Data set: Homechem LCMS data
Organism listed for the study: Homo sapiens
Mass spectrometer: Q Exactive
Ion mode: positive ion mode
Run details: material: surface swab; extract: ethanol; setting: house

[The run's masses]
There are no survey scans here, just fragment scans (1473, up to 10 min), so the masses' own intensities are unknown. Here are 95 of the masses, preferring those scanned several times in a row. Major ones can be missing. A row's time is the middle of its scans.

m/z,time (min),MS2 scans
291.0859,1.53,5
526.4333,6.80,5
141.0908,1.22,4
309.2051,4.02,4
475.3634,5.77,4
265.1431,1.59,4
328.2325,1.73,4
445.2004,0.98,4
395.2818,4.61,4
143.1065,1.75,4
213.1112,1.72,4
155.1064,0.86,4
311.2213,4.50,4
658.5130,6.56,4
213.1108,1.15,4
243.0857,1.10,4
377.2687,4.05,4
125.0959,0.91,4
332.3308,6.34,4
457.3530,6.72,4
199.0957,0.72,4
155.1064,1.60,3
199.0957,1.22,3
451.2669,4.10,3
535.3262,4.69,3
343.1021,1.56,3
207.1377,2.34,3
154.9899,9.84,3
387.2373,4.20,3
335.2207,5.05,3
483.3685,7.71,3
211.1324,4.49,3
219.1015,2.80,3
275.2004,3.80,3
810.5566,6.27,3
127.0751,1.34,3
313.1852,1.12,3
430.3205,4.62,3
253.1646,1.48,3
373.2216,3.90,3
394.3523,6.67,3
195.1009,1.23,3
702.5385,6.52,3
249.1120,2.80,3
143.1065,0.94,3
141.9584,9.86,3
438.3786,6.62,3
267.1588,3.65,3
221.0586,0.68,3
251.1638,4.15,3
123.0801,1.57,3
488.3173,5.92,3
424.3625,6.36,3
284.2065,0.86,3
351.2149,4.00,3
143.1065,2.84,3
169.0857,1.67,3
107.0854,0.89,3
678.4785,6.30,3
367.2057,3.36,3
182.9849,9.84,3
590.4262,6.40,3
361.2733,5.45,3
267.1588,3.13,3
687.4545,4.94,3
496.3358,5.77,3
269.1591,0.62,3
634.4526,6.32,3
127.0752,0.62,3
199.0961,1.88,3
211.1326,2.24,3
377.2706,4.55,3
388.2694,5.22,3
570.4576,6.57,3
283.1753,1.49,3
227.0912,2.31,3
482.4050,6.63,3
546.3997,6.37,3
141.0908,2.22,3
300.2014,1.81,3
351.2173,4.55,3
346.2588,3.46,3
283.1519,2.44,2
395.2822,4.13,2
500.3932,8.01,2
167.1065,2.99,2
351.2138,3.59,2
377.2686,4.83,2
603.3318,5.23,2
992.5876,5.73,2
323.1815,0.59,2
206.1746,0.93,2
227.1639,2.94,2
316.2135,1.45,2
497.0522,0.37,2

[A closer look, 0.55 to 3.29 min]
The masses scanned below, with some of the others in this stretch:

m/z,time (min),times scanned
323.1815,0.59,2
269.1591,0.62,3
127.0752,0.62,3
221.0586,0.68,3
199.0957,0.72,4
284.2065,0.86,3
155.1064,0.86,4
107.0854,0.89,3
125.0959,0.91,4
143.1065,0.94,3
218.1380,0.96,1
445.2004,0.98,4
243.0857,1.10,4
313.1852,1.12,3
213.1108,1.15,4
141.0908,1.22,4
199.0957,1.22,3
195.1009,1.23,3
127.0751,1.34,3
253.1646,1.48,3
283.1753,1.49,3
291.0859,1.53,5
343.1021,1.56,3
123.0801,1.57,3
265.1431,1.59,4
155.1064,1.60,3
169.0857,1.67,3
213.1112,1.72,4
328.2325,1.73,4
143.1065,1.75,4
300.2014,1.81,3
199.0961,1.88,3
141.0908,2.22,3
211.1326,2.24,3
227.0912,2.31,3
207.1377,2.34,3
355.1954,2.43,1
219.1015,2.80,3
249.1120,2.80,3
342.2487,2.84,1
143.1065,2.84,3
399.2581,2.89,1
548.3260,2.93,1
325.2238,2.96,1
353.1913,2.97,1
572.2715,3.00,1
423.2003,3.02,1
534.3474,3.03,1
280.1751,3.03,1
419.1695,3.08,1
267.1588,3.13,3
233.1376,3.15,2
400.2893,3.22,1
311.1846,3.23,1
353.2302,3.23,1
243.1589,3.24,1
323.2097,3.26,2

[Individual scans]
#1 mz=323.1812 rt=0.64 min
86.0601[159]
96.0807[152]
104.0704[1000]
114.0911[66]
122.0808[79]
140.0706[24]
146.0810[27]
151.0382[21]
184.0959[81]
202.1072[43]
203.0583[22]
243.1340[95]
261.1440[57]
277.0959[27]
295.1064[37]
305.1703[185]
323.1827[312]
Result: C13H27N2O7+ fits the precursor's mass; [M+H]+ of C13H26N2O7. Structure not assigned.

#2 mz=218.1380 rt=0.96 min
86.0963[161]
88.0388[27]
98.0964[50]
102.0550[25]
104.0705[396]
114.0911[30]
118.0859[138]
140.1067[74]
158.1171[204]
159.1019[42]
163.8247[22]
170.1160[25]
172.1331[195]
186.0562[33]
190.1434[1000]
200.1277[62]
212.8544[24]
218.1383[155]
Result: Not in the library, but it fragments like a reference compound (CC(C)CC(NCC(O)C(O)CO)C(=O)O) offset by -18.0106 = -H2O. That gives C10H20NO4+. The formula is firmer than the structure.

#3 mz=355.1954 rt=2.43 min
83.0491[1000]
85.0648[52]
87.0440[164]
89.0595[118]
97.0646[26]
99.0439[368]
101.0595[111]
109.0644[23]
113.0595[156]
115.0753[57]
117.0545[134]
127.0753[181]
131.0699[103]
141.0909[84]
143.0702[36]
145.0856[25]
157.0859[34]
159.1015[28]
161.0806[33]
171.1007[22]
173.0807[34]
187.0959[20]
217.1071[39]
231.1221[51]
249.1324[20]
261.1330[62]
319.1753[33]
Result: By mass alone: 127.0753 C7H11O2+, 113.0595 C6H9O2+, 99.0439 C5H7O2+, 87.0440 C4H7O2+, 83.0491 C5H7O+. Ranked ion formulas (unconfirmed): C15H31O9+ 0.89. Top candidate: [M+H]+ of C15H30O9.

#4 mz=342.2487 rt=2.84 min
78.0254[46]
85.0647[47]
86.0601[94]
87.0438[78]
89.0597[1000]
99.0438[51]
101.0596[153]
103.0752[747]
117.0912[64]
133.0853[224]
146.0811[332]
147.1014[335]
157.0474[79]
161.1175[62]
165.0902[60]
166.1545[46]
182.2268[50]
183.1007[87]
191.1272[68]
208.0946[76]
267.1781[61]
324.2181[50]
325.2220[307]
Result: The ion is C15H36NO7+.

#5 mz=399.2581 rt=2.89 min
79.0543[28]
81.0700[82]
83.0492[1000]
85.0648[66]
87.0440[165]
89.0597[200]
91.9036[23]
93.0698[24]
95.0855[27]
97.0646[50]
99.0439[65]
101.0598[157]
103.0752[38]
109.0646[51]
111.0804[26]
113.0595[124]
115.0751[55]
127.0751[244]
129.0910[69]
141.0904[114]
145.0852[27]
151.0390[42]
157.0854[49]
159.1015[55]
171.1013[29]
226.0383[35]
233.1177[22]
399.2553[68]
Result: By mass alone: 127.0751 C7H11O2+, 101.0598 C5H9O2+, 89.0597 C4H9O2+, 87.0440 C4H7O2+, 83.0492 C5H7O+. Possible markers: 89.0597 (polyethylene glycol unit). Ranked ion formulas (unconfirmed): C18H39O9+ 0.84. Top candidate: [M+H]+ of C18H38O9.

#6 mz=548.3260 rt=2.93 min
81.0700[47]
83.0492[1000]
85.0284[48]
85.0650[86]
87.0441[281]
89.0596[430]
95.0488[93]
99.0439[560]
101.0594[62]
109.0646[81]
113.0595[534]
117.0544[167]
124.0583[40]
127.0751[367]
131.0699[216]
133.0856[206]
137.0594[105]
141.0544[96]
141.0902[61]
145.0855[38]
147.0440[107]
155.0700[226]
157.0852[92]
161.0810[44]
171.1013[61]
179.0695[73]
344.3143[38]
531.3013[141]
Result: Ion C23H50NO13+, likely [M+NH4]+ of C23H46O13; structure open. A better scan would help confirm this.
Chance of each structure for C23H46O13 [M+NH4]+: O=C(O)CCOCCOCCOCCOCCOCCOCCOCCOCCOCCOCCO, p=0.17 | COC(=O)COCCOCCOCCOCCOCCOCCOCCOCCOCCOCCO, p=0.09 | O=COCCOCCOCCOCCOCCOCCOCCOCCOCCOCCOCCO (in silico), p=0.09 | not listed, p=0.65

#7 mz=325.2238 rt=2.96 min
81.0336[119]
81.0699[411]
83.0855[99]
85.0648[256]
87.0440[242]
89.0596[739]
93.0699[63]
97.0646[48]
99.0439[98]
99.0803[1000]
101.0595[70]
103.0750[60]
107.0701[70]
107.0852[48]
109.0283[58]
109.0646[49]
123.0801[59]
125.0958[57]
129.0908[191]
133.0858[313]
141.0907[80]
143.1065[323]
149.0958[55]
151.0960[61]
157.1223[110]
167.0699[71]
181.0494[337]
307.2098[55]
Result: By mass alone: 133.0858 C6H13O3+, 99.0803 C6H11O+, 89.0596 C4H9O2+, 85.0648 C5H9O+, 81.0699 C6H9+. Possible markers: 133.0858 (polyethylene glycol unit), 89.0596 (polyethylene glycol unit).

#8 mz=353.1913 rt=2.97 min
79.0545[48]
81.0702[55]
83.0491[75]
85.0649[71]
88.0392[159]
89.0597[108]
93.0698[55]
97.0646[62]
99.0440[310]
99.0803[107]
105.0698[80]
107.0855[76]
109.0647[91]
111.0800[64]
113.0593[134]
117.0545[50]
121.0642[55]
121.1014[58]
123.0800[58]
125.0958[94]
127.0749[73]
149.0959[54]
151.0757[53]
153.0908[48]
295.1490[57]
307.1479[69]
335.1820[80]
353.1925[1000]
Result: Ion C14H29N2O8+, likely [M+NH4]+ of C14H25NO8; structure open. This ion alone may not settle the call.

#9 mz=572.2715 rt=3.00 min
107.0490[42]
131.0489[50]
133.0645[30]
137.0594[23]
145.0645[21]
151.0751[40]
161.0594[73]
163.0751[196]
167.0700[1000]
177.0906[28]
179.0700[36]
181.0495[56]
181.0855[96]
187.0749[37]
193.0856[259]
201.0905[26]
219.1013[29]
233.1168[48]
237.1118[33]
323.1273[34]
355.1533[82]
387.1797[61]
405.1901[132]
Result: Tentatively Ssioriside, COc1cc(CC(CO)C(COC2OCC(O)C(O)C2O)Cc2cc(OC)c(O)c(OC)c2)cc(OC)c1O or a related isomer (C27H38O12, [M+NH4]+).

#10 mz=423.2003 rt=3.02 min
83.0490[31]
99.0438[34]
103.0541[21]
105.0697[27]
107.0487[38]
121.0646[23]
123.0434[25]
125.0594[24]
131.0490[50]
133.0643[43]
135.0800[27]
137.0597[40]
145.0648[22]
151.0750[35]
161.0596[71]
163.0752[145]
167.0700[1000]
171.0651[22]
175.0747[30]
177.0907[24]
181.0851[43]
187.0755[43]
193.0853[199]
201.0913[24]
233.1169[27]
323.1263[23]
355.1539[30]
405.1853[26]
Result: [M+H]+ of C22H30O8; best candidate, uncertain: 5,5'-Dimethoxysecoisolariciresinol, COc1cc(CC(CO)C(CO)Cc2cc(OC)c(O)c(OC)c2)cc(OC)c1O.
Chance of each structure for C22H30O8 [M+H]+: 5,5'-Dimethoxysecoisolariciresinol, COc1cc(CC(CO)C(CO)Cc2cc(OC)c(O)c(OC)c2)cc(OC)c1O, p=0.56 | COc1cc(CC(O)C(O)CC(O)CCc2cc(OC)c(O)c(OC)c2)ccc1O, p=0.04 | not listed, p=0.40

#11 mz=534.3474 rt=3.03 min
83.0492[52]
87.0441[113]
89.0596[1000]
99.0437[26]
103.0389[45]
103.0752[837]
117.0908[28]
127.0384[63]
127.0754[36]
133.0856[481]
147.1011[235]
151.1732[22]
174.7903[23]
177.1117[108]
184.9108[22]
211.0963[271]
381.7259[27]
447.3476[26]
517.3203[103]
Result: Losses from the precursor: NH3 to 517.3203. [M+NH4]+ of C23H48O12, probably COCCOCCOCCOCCOCCOCCOCCOCCOCCOCCOCCO.
Chance of each structure for C23H48O12 [M+NH4]+: COCCOCCOCCOCCOCCOCCOCCOCCOCCOCCOCCO, p=0.76 | not listed, p=0.24

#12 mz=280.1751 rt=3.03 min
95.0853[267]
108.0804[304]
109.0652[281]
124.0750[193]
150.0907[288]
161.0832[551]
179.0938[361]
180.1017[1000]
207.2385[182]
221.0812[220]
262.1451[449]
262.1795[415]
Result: The ion is C12H26NO6+. A better scan would help confirm this.

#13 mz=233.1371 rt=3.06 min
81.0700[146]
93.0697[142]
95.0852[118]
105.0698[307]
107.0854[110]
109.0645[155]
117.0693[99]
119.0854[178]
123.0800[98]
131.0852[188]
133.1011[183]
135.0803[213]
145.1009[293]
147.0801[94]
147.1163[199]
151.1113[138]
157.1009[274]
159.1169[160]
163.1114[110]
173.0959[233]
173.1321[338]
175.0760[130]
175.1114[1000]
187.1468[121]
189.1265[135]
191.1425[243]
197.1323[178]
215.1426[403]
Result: The ion is C11H21O5+. This ion alone may not settle the call.

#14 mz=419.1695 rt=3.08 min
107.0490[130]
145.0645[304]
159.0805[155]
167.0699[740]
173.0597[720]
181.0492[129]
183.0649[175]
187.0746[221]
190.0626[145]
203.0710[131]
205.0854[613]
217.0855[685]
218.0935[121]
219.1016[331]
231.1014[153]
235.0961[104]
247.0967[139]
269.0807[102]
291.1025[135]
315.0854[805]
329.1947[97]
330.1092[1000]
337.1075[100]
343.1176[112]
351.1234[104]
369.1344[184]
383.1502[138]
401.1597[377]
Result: Losses from the precursor: H2O to 401.1597. [M+H]+ of C22H26O8; best candidate, uncertain: syringaresinol, COc1cc(C2OCC3C(c4cc(OC)c(O)c(OC)c4)OCC23)cc(OC)c1O.
Chance of each structure for C22H26O8 [M+H]+: syringaresinol, COc1cc(C2OCC3C(c4cc(OC)c(O)c(OC)c4)OCC23)cc(OC)c1O, p=0.63 | not listed, p=0.37

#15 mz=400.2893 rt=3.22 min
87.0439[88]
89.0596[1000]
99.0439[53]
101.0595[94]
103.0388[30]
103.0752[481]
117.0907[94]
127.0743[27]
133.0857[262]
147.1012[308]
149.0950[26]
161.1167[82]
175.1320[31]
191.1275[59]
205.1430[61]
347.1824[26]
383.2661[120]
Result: Ion C18H42NO8+, likely [M+NH4]+ of C18H38O8; structure open.

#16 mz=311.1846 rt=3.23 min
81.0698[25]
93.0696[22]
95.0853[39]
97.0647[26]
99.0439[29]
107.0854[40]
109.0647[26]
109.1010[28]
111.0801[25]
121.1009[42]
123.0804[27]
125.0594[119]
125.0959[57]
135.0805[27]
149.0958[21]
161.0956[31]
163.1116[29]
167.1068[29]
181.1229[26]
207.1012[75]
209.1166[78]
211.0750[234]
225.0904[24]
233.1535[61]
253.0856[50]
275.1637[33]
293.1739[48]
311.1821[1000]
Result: Reads as calcium adduct ion (CaC11H31N2O5+).

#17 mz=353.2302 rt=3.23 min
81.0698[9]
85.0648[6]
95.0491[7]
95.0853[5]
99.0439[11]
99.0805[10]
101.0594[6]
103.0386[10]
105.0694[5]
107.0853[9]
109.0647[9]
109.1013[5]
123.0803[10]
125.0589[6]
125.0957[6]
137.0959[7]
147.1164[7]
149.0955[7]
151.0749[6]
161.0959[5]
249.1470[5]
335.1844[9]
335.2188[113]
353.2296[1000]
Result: Losses from the precursor: H2O to 335.2188. Tentatively the lipid FA 18:1;O3 (C18H34O5, [M+Na]+).

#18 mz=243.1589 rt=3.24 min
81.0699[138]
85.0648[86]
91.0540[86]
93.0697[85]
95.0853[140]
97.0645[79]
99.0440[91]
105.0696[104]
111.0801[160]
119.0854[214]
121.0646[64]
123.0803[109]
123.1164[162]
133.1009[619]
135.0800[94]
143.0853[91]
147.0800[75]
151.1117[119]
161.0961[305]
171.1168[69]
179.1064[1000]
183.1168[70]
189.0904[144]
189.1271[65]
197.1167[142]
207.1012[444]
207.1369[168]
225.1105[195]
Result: Losses from the precursor: 2 H2O to 207.1369, C2H6O to 197.1167. Ion C13H23O4+, likely [M+H]+ of C13H22O4; structure open.

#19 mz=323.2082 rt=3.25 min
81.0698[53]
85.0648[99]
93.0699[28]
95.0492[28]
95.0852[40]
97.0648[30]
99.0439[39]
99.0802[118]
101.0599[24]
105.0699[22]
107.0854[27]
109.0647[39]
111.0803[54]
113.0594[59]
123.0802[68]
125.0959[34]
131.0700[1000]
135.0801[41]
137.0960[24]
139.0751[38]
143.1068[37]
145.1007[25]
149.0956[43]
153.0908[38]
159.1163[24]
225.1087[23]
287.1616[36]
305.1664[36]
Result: By mass alone: 131.0700 C6H11O3+, 123.0802 C8H11O+, 113.0594 C6H9O2+, 99.0802 C6H11O+, 85.0648 C5H9O+.

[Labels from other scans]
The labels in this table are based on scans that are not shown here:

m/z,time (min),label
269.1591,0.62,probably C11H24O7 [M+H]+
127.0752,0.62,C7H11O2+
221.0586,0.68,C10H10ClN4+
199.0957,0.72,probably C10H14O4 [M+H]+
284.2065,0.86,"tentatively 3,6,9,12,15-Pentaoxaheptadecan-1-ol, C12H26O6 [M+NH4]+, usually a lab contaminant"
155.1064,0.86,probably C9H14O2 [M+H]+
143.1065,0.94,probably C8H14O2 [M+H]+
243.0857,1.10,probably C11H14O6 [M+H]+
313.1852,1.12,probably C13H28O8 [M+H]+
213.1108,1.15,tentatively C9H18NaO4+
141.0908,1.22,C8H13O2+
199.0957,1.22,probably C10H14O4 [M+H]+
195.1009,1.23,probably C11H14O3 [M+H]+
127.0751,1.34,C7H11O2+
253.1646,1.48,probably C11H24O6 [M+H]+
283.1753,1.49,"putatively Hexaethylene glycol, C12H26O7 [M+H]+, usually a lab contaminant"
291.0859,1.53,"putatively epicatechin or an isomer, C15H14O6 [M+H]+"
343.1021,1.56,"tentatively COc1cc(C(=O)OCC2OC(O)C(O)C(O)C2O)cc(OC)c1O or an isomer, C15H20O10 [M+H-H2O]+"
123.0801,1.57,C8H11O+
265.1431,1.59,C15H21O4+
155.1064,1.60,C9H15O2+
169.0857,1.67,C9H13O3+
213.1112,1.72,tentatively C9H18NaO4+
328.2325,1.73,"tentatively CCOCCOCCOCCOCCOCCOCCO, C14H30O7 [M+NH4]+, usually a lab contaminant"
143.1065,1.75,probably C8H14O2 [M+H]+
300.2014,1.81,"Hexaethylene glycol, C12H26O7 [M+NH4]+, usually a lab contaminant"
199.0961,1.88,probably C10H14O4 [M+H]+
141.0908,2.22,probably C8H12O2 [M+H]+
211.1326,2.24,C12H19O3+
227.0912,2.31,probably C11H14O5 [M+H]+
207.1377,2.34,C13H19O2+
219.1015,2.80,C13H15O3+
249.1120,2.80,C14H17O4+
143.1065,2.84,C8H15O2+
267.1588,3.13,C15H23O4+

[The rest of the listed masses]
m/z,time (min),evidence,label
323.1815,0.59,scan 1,probably C13H26N2O7 [M+H]+
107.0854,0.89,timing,probably [M+H-2H2O]+ of the molecule that gives 143.1065 (C8H14O2)
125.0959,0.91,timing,probably [M+H-H2O]+ of the molecule that gives 143.1065 (C8H14O2)
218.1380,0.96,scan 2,C10H20NO4+
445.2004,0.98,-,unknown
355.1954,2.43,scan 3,unknown
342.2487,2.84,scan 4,C15H36NO7+
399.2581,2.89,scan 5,unknown
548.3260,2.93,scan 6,probably C23H46O13 [M+NH4]+
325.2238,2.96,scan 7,unknown
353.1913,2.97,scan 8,probably C14H25NO8 [M+NH4]+
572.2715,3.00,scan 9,"tentatively Ssioriside or an isomer, C27H38O12 [M+NH4]+"
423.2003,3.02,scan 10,"tentatively 5,5'-Dimethoxysecoisolariciresinol, C22H30O8 [M+H]+"
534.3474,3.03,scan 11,"likely COCCOCCOCCOCCOCCOCCOCCOCCOCCOCCOCCO, C23H48O12 [M+NH4]+, usually a lab contaminant"
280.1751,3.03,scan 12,probably C12H26NO6+
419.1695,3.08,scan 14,"tentatively syringaresinol, C22H26O8 [M+H]+"
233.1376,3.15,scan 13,probably C11H21O5+
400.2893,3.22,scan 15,probably C18H38O8 [M+NH4]+
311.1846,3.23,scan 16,probably a calcium adduct ion
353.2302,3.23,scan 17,"tentatively FA 18:1;O3, C18H34O5 [M+Na]+"
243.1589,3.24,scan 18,probably C13H22O4 [M+H]+
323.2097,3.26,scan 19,unknown

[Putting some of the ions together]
- At 0.94 min, 3 masses probably come from one molecule, C8H14O2: 143.1065 [M+H]+, 125.0959 [M+H-H2O]+ and 107.0854 [M+H-2H2O]+.